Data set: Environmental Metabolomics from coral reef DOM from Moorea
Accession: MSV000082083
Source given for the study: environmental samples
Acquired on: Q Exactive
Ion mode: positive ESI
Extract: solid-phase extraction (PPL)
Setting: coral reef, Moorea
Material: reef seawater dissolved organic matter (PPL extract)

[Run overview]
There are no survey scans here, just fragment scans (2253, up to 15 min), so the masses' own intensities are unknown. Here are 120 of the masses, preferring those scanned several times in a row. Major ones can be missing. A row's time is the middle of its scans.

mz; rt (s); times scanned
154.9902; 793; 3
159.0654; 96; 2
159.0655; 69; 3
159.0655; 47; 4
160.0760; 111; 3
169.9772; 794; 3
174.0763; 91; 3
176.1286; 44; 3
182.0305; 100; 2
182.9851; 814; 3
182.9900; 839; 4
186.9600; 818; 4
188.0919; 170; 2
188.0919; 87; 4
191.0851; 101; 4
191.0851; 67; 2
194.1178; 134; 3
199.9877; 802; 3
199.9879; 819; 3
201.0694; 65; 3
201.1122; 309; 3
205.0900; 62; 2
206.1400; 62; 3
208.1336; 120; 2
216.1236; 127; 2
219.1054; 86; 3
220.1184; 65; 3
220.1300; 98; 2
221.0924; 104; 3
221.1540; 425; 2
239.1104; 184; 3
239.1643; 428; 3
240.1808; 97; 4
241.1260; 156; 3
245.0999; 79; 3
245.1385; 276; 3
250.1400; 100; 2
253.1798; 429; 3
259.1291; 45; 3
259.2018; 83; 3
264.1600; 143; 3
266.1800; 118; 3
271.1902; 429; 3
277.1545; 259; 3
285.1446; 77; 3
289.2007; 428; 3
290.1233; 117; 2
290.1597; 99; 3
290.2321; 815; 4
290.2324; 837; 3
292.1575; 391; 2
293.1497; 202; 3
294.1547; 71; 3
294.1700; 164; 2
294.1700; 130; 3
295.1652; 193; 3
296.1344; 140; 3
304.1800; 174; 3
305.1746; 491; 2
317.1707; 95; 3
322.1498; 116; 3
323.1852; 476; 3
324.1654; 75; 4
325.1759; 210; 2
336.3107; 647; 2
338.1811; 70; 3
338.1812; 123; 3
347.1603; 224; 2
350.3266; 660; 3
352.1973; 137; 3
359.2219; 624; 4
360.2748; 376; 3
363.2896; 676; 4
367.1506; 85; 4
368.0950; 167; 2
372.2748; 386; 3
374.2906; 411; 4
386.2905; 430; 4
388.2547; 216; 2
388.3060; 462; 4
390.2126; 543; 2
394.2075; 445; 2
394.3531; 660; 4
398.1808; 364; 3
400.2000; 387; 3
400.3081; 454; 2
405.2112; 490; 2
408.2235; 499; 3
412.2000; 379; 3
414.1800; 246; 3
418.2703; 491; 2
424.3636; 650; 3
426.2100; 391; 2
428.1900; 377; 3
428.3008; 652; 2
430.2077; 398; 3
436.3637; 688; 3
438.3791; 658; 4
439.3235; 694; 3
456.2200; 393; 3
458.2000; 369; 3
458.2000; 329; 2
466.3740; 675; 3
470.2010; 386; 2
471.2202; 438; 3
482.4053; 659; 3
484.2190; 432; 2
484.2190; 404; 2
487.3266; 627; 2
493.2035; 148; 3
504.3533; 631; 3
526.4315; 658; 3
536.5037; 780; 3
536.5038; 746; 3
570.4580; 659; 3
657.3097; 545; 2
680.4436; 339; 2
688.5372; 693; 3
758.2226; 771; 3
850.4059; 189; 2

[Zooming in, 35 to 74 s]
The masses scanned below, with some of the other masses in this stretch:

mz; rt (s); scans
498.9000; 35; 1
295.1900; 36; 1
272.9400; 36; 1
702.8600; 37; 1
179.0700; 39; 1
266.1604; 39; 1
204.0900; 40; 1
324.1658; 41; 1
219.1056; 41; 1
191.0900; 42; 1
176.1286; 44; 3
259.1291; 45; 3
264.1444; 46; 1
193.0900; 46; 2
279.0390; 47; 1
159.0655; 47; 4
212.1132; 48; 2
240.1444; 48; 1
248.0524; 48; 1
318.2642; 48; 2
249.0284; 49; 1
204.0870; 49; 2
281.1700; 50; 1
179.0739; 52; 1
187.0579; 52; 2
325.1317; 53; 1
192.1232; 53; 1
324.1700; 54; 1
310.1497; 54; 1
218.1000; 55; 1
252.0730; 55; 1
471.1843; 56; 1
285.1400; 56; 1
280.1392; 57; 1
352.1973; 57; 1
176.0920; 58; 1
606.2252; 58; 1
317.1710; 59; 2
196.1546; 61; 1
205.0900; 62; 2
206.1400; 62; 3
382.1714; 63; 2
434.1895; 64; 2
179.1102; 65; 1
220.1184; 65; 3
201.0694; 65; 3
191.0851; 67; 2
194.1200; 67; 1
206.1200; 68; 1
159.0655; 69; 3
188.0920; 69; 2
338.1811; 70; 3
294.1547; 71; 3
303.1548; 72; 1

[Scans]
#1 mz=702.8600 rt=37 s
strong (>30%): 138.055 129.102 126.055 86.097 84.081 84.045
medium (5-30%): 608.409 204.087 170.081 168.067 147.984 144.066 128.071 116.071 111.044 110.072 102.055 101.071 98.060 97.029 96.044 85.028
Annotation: Small ions: 170.081 C8H12NO3+, 144.066 C6H10NO3+, 138.055 C7H8NO2+, 129.102 C6H13N2O+, 128.071 C6H10NO2+, 126.055 C6H8NO2+, 116.071 C5H10NO2+, 111.044 C6H7O2+, 110.072 C5H8N3+, 102.055 C4H8NO2+, 101.071 C4H9N2O+, 98.060 C5H8NO+, 97.029 C5H5O2+, 96.044 C5H6NO+, 86.097 C5H12N+, 85.028 C4H5O2+, 84.081 C5H10N+, 84.045 C4H6NO+. Possible markers: 86.097 (leucine or isoleucine immonium), 84.081 (lysine or pipecolate immonium), 84.045 (glutamate or glutamine fragment). No confident formula. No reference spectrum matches.

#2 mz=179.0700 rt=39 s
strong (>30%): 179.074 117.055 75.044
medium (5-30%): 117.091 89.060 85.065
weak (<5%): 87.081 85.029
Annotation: The ion is best explained as C10H11O3+.
Annotated peaks:
75.044: C3H7O2+

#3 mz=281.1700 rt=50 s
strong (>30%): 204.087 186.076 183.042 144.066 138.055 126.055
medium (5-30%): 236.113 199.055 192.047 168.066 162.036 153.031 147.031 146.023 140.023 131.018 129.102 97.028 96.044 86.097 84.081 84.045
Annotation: Ion C11H25N2O6+, likely [M+NH4]+ of C11H21NO6; structure open. Estimated probability 0.88.
Structure candidates for C11H21NO6 [M+NH4]+, most likely first:
0.41 CC(=O)NC1C(OC(C)C)OC(CO)C(O)C1O
0.26 CCCOC1OC(CO)C(O)C(O)C1NC(C)=O
0.33 not listed
Annotated peaks:
236.113: C9H18NO6+ (C2H7N lost)
204.087: C8H14NO5+
186.076: C8H12NO4+
168.066: C8H10NO3+
144.066: C6H10NO3+
138.055: C7H8NO2+
129.102: C6H13N2O+
126.055: C6H8NO2+
97.028: C5H5O2+
96.044: C5H6NO+
86.097: C5H12N+
84.081: C5H10N+
84.045: C4H6NO+

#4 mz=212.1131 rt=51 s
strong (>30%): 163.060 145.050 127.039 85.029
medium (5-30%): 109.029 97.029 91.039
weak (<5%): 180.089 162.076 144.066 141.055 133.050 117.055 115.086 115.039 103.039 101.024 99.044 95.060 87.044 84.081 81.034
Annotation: [M+NH4]+ of C7H14O6; a weak lead is Methyl beta-galactoside, COC1OC(CO)C(O)C(O)C1O or something close to it. Estimated probability 0.51.
Annotated peaks:
163.060: C6H11O5+
145.050: C6H9O4+
133.050: C5H9O4+
127.039: C6H7O3+
115.039: C5H7O3+
109.029: C6H5O2+
99.044: C5H7O2+
97.029: C5H5O2+
91.039: C3H7O3+
85.029: C4H5O2+

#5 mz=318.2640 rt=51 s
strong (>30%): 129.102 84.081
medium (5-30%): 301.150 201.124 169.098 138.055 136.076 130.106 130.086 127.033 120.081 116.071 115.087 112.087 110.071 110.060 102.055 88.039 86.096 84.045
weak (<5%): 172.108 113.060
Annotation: Small ions: 130.086 C6H12NO2+, 116.071 C5H10NO2+, 115.087 C5H11N2O+, 112.087 C5H10N3+, 110.071 C5H8N3+, 110.060 C6H8NO+, 102.055 C4H8NO2+, 88.039 C3H6NO2+, 86.096 C5H12N+, 84.081 C5H10N+, 84.045 C4H6NO+. Possible markers: 110.071 (histidine immonium), 84.081 (lysine or pipecolate immonium). No confident formula. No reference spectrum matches.

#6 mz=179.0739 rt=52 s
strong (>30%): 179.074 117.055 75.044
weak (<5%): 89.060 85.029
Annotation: Ion C7H15O3S+, likely [M]+ of C7H15O3S; structure open. Estimated probability 0.87.
Structure candidates for C7H15O3S [M]+, most likely first:
0.08 (4-carboxy-3-hydroxybutyl)-dimethylsulfanium, C[S+](C)CCC(O)CC(=O)O
0.07 COC(=O)CC(O)C[S+](C)C (in silico)
0.06 COC(=O)C(O)CC[S+](C)C (in silico)
0.79 not listed
Annotated peaks:
179.074: precursor
117.055: C5H9O3+ (C2H6S lost)
75.044: C3H7O2+

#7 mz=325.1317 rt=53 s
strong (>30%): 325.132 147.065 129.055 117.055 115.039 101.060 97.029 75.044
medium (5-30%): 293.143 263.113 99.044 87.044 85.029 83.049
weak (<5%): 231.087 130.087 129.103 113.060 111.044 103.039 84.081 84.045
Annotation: Tentative formulas, best first: C13H25O7S+, score 0.85; C15H22N2O4P+, score 0.12. If right, neutral C13H24O7S, [M+H]+. If C13H25O7S+: fragments: 263.113 C11H19O7+, 147.065 C6H11O4+, 129.055 C6H9O3+, 117.055 C5H9O3+, 115.039 C5H7O3+, 101.060 C5H9O2+, 99.044 C5H7O2+, 97.029 C5H5O2+, 87.044 C4H7O2+, 85.029 C4H5O2+, 83.049 C5H7O+, 75.044 C3H7O2+. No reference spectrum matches.

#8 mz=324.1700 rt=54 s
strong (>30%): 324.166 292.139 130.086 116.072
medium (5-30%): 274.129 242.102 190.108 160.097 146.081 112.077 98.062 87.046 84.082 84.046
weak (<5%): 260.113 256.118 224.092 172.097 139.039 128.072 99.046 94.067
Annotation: Small ions: 160.097 C7H14NO3+, 146.081 C6H12NO3+, 130.086 C6H12NO2+. No confident formula. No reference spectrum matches.

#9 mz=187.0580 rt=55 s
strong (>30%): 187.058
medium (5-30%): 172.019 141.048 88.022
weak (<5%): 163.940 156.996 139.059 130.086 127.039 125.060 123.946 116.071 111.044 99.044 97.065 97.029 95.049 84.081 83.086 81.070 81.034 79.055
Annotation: No confident formula. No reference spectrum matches.

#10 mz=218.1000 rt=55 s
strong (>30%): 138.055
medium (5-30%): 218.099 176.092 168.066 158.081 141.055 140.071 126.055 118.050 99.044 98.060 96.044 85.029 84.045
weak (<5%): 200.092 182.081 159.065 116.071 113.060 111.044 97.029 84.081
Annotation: Ion C9H16NO5+, likely [M+H]+ of C9H15NO5; structure open. Estimated probability 0.76.
Annotated peaks:
176.092: C7H14NO4+ (C2H2O lost)
168.066: C8H10NO3+
158.081: C7H12NO3+ (C2H4O2 lost)
141.055: C7H9O3+ (C2H7NO2 lost)
140.071: C7H10NO2+ (C2H6O3 lost)
138.055: C7H8NO2+
126.055: C6H8NO2+ (C3H8O3 lost)
118.050: C4H8NO3+
111.044: C6H7O2+
99.044: C5H7O2+
98.060: C5H8NO+
96.044: C5H6NO+
85.029: C4H5O2+
84.045: C4H6NO+

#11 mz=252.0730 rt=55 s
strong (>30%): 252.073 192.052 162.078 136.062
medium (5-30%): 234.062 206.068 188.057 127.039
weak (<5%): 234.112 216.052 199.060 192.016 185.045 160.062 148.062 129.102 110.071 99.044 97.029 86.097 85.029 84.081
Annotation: Likely 2-(9H-purin-6-ylamino)butanedioic acid, O=C(O)CC(Nc1ncnc2[nH]cnc12)C(=O)O (C9H9N5O4, [M+H]+). Estimated probability 0.72. Class: Carboxylic acids and derivatives.
Structure candidates for C9H9N5O4 [M+H]+, most likely first:
0.72 2-(9H-purin-6-ylamino)butanedioic acid, O=C(O)CC(Nc1ncnc2[nH]cnc12)C(=O)O
0.28 not listed
Annotated peaks:
252.073: precursor
234.062: C9H8N5O3+ (H2O lost)
206.068: C8H8N5O2+ (CH2O2 lost)
192.052: C7H6N5O2+ (C2H4O2 lost)
188.057: C8H6N5O+ (CH2O2 + H2O lost)
162.078: C7H8N5+ (C2H2O4 lost)
148.062: C6H6N5+
136.062: C5H6N5+ protonated adenine
127.039: C6H7O3+

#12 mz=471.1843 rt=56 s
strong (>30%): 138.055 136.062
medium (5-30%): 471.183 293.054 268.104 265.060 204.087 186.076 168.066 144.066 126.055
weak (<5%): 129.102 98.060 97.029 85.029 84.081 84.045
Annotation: Neutral losses: C8H13NO5 to 268.104. Small ions: 168.066 C8H10NO3+, 144.066 C6H10NO3+, 138.055 C7H8NO2+, 136.062 C5H6N5+, 126.055 C6H8NO2+. Possible markers: 136.062 (protonated adenine). Tentative formulas, best first: C19H31N6O4S2+, score 0.09; C18H27N6O9+, score 0.09. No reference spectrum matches.

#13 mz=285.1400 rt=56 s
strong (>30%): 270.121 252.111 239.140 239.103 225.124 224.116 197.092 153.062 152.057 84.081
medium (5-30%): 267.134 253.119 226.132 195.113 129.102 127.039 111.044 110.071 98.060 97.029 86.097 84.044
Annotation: Small ions: 129.102 C6H13N2O+, 110.071 C5H8N3+, 86.097 C5H12N+, 84.081 C5H10N+, 84.044 C4H6NO+. Possible markers: 110.071 (histidine immonium), 86.097 (leucine or isoleucine immonium), 84.081 (lysine or pipecolate immonium). No confident formula. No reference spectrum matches.

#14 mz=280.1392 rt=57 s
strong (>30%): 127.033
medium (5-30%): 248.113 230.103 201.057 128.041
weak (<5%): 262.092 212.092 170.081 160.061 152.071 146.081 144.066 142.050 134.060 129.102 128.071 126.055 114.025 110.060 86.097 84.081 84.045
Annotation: Ion formula C11H22NO7+; adduct and structure open. This scan alone may not settle the call. Some main peaks are unassigned, so the spectrum may be mixed.

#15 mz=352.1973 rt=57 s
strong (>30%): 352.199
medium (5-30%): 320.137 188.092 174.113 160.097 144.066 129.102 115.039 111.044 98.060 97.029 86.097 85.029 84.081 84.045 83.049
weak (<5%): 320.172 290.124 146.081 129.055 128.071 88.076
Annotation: Tentative formulas, best first: C15H30NO8+, score 0.66. If C15H30NO8+: peaks explained: 290.124 C12H20NO7+, 188.092 C8H14NO4+, 174.113 C8H16NO3+, 160.097 C7H14NO3+, 129.055 C6H9O3+, 115.039 C5H7O3+, 111.044 C6H7O2+, 97.029 C5H5O2+, 85.029 C4H5O2+, 83.049 C5H7O+. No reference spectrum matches.

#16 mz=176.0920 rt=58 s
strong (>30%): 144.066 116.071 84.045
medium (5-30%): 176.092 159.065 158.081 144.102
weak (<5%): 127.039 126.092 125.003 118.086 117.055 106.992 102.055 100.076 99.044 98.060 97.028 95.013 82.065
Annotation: Tentatively dimethyl 2-aminopentanedioate, COC(=O)CCC(N)C(=O)OC (C7H13NO4, [M+H]+). Estimated probability 0.70. Class: Carboxylic acids and derivatives.
Structure candidates for C7H13NO4 [M+H]+, most likely first:
0.70 dimethyl 2-aminopentanedioate, COC(=O)CCC(N)C(=O)OC
0.30 not listed
Annotated peaks:
176.092: precursor
159.065: C7H11O4+ (NH3 lost)
158.081: C7H12NO3+ (H2O lost)
144.066: C6H10NO3+ (CH4O lost)
116.071: C5H10NO2+ (C2H4O2 lost)
98.060: C5H8NO+ (C2H6O3 lost)
84.045: C4H6NO+ (C3H8O3 lost)

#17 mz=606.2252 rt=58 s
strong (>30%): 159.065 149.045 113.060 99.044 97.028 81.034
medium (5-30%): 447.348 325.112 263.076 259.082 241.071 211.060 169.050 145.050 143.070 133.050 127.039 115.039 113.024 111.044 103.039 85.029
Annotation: Ion C22H40NO18+, likely [M+NH4]+ of C22H36O18; structure open. Estimated probability 0.87.
Annotated peaks:
325.112: C12H21O10+
263.076: C10H15O8+
259.082: C11H15O7+
241.071: C11H13O6+
211.060: C10H11O5+
169.050: C8H9O4+
159.065: C7H11O4+
149.045: C5H9O5+
145.050: C6H9O4+
143.070: C7H11O3+
133.050: C5H9O4+
127.039: C6H7O3+
115.039: C5H7O3+
113.060: C6H9O2+
113.024: C5H5O3+
111.044: C6H7O2+
103.039: C4H7O3+
99.044: C5H7O2+
97.028: C5H5O2+
85.029: C4H5O2+
81.034: C5H5O+

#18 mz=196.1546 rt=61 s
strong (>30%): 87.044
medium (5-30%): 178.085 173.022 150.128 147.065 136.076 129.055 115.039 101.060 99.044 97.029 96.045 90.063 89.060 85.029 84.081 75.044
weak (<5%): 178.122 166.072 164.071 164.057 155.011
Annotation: Ion C8H22NO4+, likely [M+NH4]+ of C8H18O4; structure open. Estimated probability 0.83.
Annotated peaks:
101.060: C5H9O2+
99.044: C5H7O2+
89.060: C4H9O2+
87.044: C4H7O2+
85.029: C4H5O2+
75.044: C3H7O2+

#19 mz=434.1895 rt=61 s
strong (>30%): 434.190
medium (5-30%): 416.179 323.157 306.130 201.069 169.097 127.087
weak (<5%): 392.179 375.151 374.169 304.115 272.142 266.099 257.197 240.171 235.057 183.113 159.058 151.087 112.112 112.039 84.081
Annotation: Ion C17H32N5O4S2+, likely [M+H]+ of C17H31N5O4S2; structure open. Estimated probability 0.86.
Annotated peaks:
434.190: precursor
416.179: C17H30N5O3S2+ (H2O lost)
392.179: C15H30N5O3S2+ (C2H2O lost)
375.151: C15H27N4O3S2+ (C2H5NO lost)
374.169: C15H28N5O2S2+ (C2H4O2 lost)
323.157: C12H27N4O2S2+
306.130: C12H24N3O2S2+
304.115: C12H22N3O2S2+
272.142: C12H22N3O2S+
266.099: C9H20N3O2S2+
257.197: C12H25N4O2+
240.171: C12H22N3O2+
183.113: C9H15N2O2+
169.097: C8H13N2O2+
159.058: C6H11N2OS+
151.087: C8H11N2O+
127.087: C6H11N2O+
112.112: C7H14N+
112.039: C5H6NO2+
84.081: C5H10N+

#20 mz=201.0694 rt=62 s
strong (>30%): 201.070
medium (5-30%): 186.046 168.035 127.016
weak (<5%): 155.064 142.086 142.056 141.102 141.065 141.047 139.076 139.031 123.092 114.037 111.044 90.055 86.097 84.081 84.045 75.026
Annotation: Ion C8H13N2O2S+, likely [M+H]+ of C8H12N2O2S; structure open. This scan alone may not settle the call. Estimated probability 0.81.
Annotated peaks:
201.070: precursor
186.046: C7H10N2O2S+•
168.035: C7H8N2OS+•
155.064: C7H11N2S+ (CH2O2 lost)
142.086: C7H12NO2+ (CHNS lost)
141.102: C7H13N2O+ (COS lost)
139.076: C8H11O2+ (H2N2S lost)
123.092: C7H11N2+ (CH2O2S lost)
111.044: C6H7O2+ (C2H6N2S lost)
90.055: C3H8NO2+
84.081: C5H10N+
84.045: C4H6NO+

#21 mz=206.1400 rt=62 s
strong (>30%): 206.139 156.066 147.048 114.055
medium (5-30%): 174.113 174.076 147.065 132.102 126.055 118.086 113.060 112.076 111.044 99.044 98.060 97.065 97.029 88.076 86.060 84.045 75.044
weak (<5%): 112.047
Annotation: Ion formula C9H20NO4+; adduct and structure open.

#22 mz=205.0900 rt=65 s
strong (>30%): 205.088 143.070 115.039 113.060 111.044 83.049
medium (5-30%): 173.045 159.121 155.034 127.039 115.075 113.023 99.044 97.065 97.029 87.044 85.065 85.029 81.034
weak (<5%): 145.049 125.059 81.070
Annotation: Tentative composition C9H17O3S+. Estimated probability 0.60.
Structure candidates for C9H17O3S [M]+, most likely first:
0.14 COC(=O)CCC(=O)CC[S+](C)C (in silico)
0.86 not listed
Annotated peaks:
205.088: precursor
143.070: C7H11O3+ (C2H6S lost)
127.039: C6H7O3+
125.059: C7H9O2+
115.075: C6H11O2+ (C3H6OS lost)
115.039: C5H7O3+ (C4H10S lost)
113.060: C6H9O2+ (C3H8OS lost)
113.023: C5H5O3+
111.044: C6H7O2+
99.044: C5H7O2+
97.065: C6H9O+
97.029: C5H5O2+
87.044: C4H7O2+
85.065: C5H9O+
85.029: C4H5O2+
83.049: C5H7O+
81.070: C6H9+
81.034: C5H5O+

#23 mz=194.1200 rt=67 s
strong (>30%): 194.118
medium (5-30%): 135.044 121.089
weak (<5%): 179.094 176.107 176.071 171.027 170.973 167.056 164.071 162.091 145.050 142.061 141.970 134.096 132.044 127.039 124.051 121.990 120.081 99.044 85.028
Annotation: No confident formula. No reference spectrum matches.

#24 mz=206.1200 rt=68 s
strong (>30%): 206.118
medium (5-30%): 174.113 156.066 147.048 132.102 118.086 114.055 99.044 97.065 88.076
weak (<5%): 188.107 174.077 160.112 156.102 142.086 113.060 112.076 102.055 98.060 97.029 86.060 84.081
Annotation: Ion C12H16NO2+, likely [M+H]+ of C12H15NO2; structure open. Estimated probability 0.81.
Annotated peaks:
206.118: precursor
188.107: C12H14NO+ (H2O lost)
160.112: C11H14N+ (CH2O2 lost)
156.102: C8H14NO2+ (C4H2 lost)
142.086: C7H12NO2+ (C5H4 lost)
118.086: C5H12NO2+ (C7H4 lost)
114.055: C5H8NO2+ (C7H8 lost)
113.060: C6H9O2+ (C6H7N lost)
112.076: C6H10NO+ (C6H6O lost)
102.055: C4H8NO2+
99.044: C5H7O2+
98.060: C5H8NO+
97.065: C6H9O+
97.029: C5H5O2+
88.076: C4H10NO+
86.060: C4H8NO+
84.081: C5H10N+

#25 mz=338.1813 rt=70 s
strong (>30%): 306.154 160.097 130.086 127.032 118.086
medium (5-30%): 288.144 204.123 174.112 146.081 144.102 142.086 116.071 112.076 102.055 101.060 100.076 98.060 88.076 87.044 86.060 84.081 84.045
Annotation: Neutral losses: CH4O to 306.154. Tentative formulas, best first: C14H28NO8+, score 0.87. If C14H28NO8+: peaks explained: 306.154 C13H24NO7+, 288.144 C13H22NO6+, 204.123 C9H18NO4+, 174.112 C8H16NO3+, 160.097 C7H14NO3+, 101.060 C5H9O2+, 87.044 C4H7O2+. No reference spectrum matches.

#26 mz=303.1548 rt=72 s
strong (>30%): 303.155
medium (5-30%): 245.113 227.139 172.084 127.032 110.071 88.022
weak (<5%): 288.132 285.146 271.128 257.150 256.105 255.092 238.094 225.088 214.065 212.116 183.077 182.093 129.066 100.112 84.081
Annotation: Tentative composition C13H23N2O6+. This scan alone may not settle the call. Estimated probability 0.74.
Structure candidates for C13H22N2O6 [M+H]+, most likely first:
0.06 COC1=C(NCCO)CC(O)(CO)CC1=[N+](C)CC(=O)[O-]
0.05 Palythinol, COC1=C(NC(C)CO)CC(O)(CO)CC1=NCC(=O)O
0.89 not listed
Annotated peaks:
303.155: precursor
288.132: C12H20N2O6+•
285.146: C13H21N2O5+ (H2O lost)
271.128: C12H19N2O5+ (CH4O lost)
257.150: C12H21N2O4+ (CH2O2 lost)
256.105: C11H16N2O5+•
245.113: C10H17N2O5+ (C3H6O lost)
238.094: C11H14N2O4+•
227.139: C11H19N2O3+ (C2H4O3 lost)
212.116: C10H16N2O3+•
183.077: C8H11N2O3+
182.093: C10H14O3+•
129.066: C5H9N2O2+
100.112: C6H14N+
84.081: C5H10N+

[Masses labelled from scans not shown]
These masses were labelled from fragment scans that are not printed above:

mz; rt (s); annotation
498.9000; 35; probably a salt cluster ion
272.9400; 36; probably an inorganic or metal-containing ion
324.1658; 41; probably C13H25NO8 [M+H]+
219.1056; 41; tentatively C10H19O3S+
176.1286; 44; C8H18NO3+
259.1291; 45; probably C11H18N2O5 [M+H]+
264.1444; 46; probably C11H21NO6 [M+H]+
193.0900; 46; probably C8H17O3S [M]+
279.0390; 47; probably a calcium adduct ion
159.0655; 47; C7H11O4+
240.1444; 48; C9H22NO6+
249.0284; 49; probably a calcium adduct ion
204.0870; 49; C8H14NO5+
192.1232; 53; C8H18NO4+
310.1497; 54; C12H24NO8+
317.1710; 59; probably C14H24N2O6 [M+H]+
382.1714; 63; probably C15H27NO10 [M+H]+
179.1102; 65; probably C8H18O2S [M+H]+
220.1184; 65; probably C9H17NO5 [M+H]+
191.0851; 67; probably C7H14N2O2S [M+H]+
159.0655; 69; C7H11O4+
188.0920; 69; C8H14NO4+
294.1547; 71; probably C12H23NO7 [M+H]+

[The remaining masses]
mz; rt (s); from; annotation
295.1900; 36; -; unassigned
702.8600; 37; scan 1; unassigned
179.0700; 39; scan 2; C10H11O3+
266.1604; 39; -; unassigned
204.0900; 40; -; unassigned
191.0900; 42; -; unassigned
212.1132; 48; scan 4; tentatively Methyl beta-galactoside or an isomer, C7H14O6 [M+NH4]+
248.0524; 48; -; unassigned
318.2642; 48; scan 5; unassigned
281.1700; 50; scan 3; probably C11H21NO6 [M+NH4]+
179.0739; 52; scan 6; probably C7H15O3S [M]+
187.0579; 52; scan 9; unassigned
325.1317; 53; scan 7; unassigned
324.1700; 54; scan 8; unassigned
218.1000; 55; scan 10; probably C9H15NO5 [M+H]+
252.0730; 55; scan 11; likely 2-(9H-purin-6-ylamino)butanedioic acid, C9H9N5O4 [M+H]+
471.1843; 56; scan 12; unassigned
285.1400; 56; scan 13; unassigned
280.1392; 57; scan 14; probably C11H22NO7+ (the spectrum may be mixed)
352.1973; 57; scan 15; unassigned
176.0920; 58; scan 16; tentatively dimethyl 2-aminopentanedioate, C7H13NO4 [M+H]+
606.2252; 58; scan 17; probably C22H36O18 [M+NH4]+
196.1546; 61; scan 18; probably C8H18O4 [M+NH4]+
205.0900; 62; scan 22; tentatively C9H17O3S+
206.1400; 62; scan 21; probably C9H20NO4+
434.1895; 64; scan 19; probably C17H31N5O4S2 [M+H]+
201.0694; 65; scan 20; probably C8H12N2O2S [M+H]+
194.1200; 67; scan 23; unassigned
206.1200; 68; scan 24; probably C12H15NO2 [M+H]+
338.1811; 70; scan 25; unassigned
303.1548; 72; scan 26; tentatively C13H23N2O6+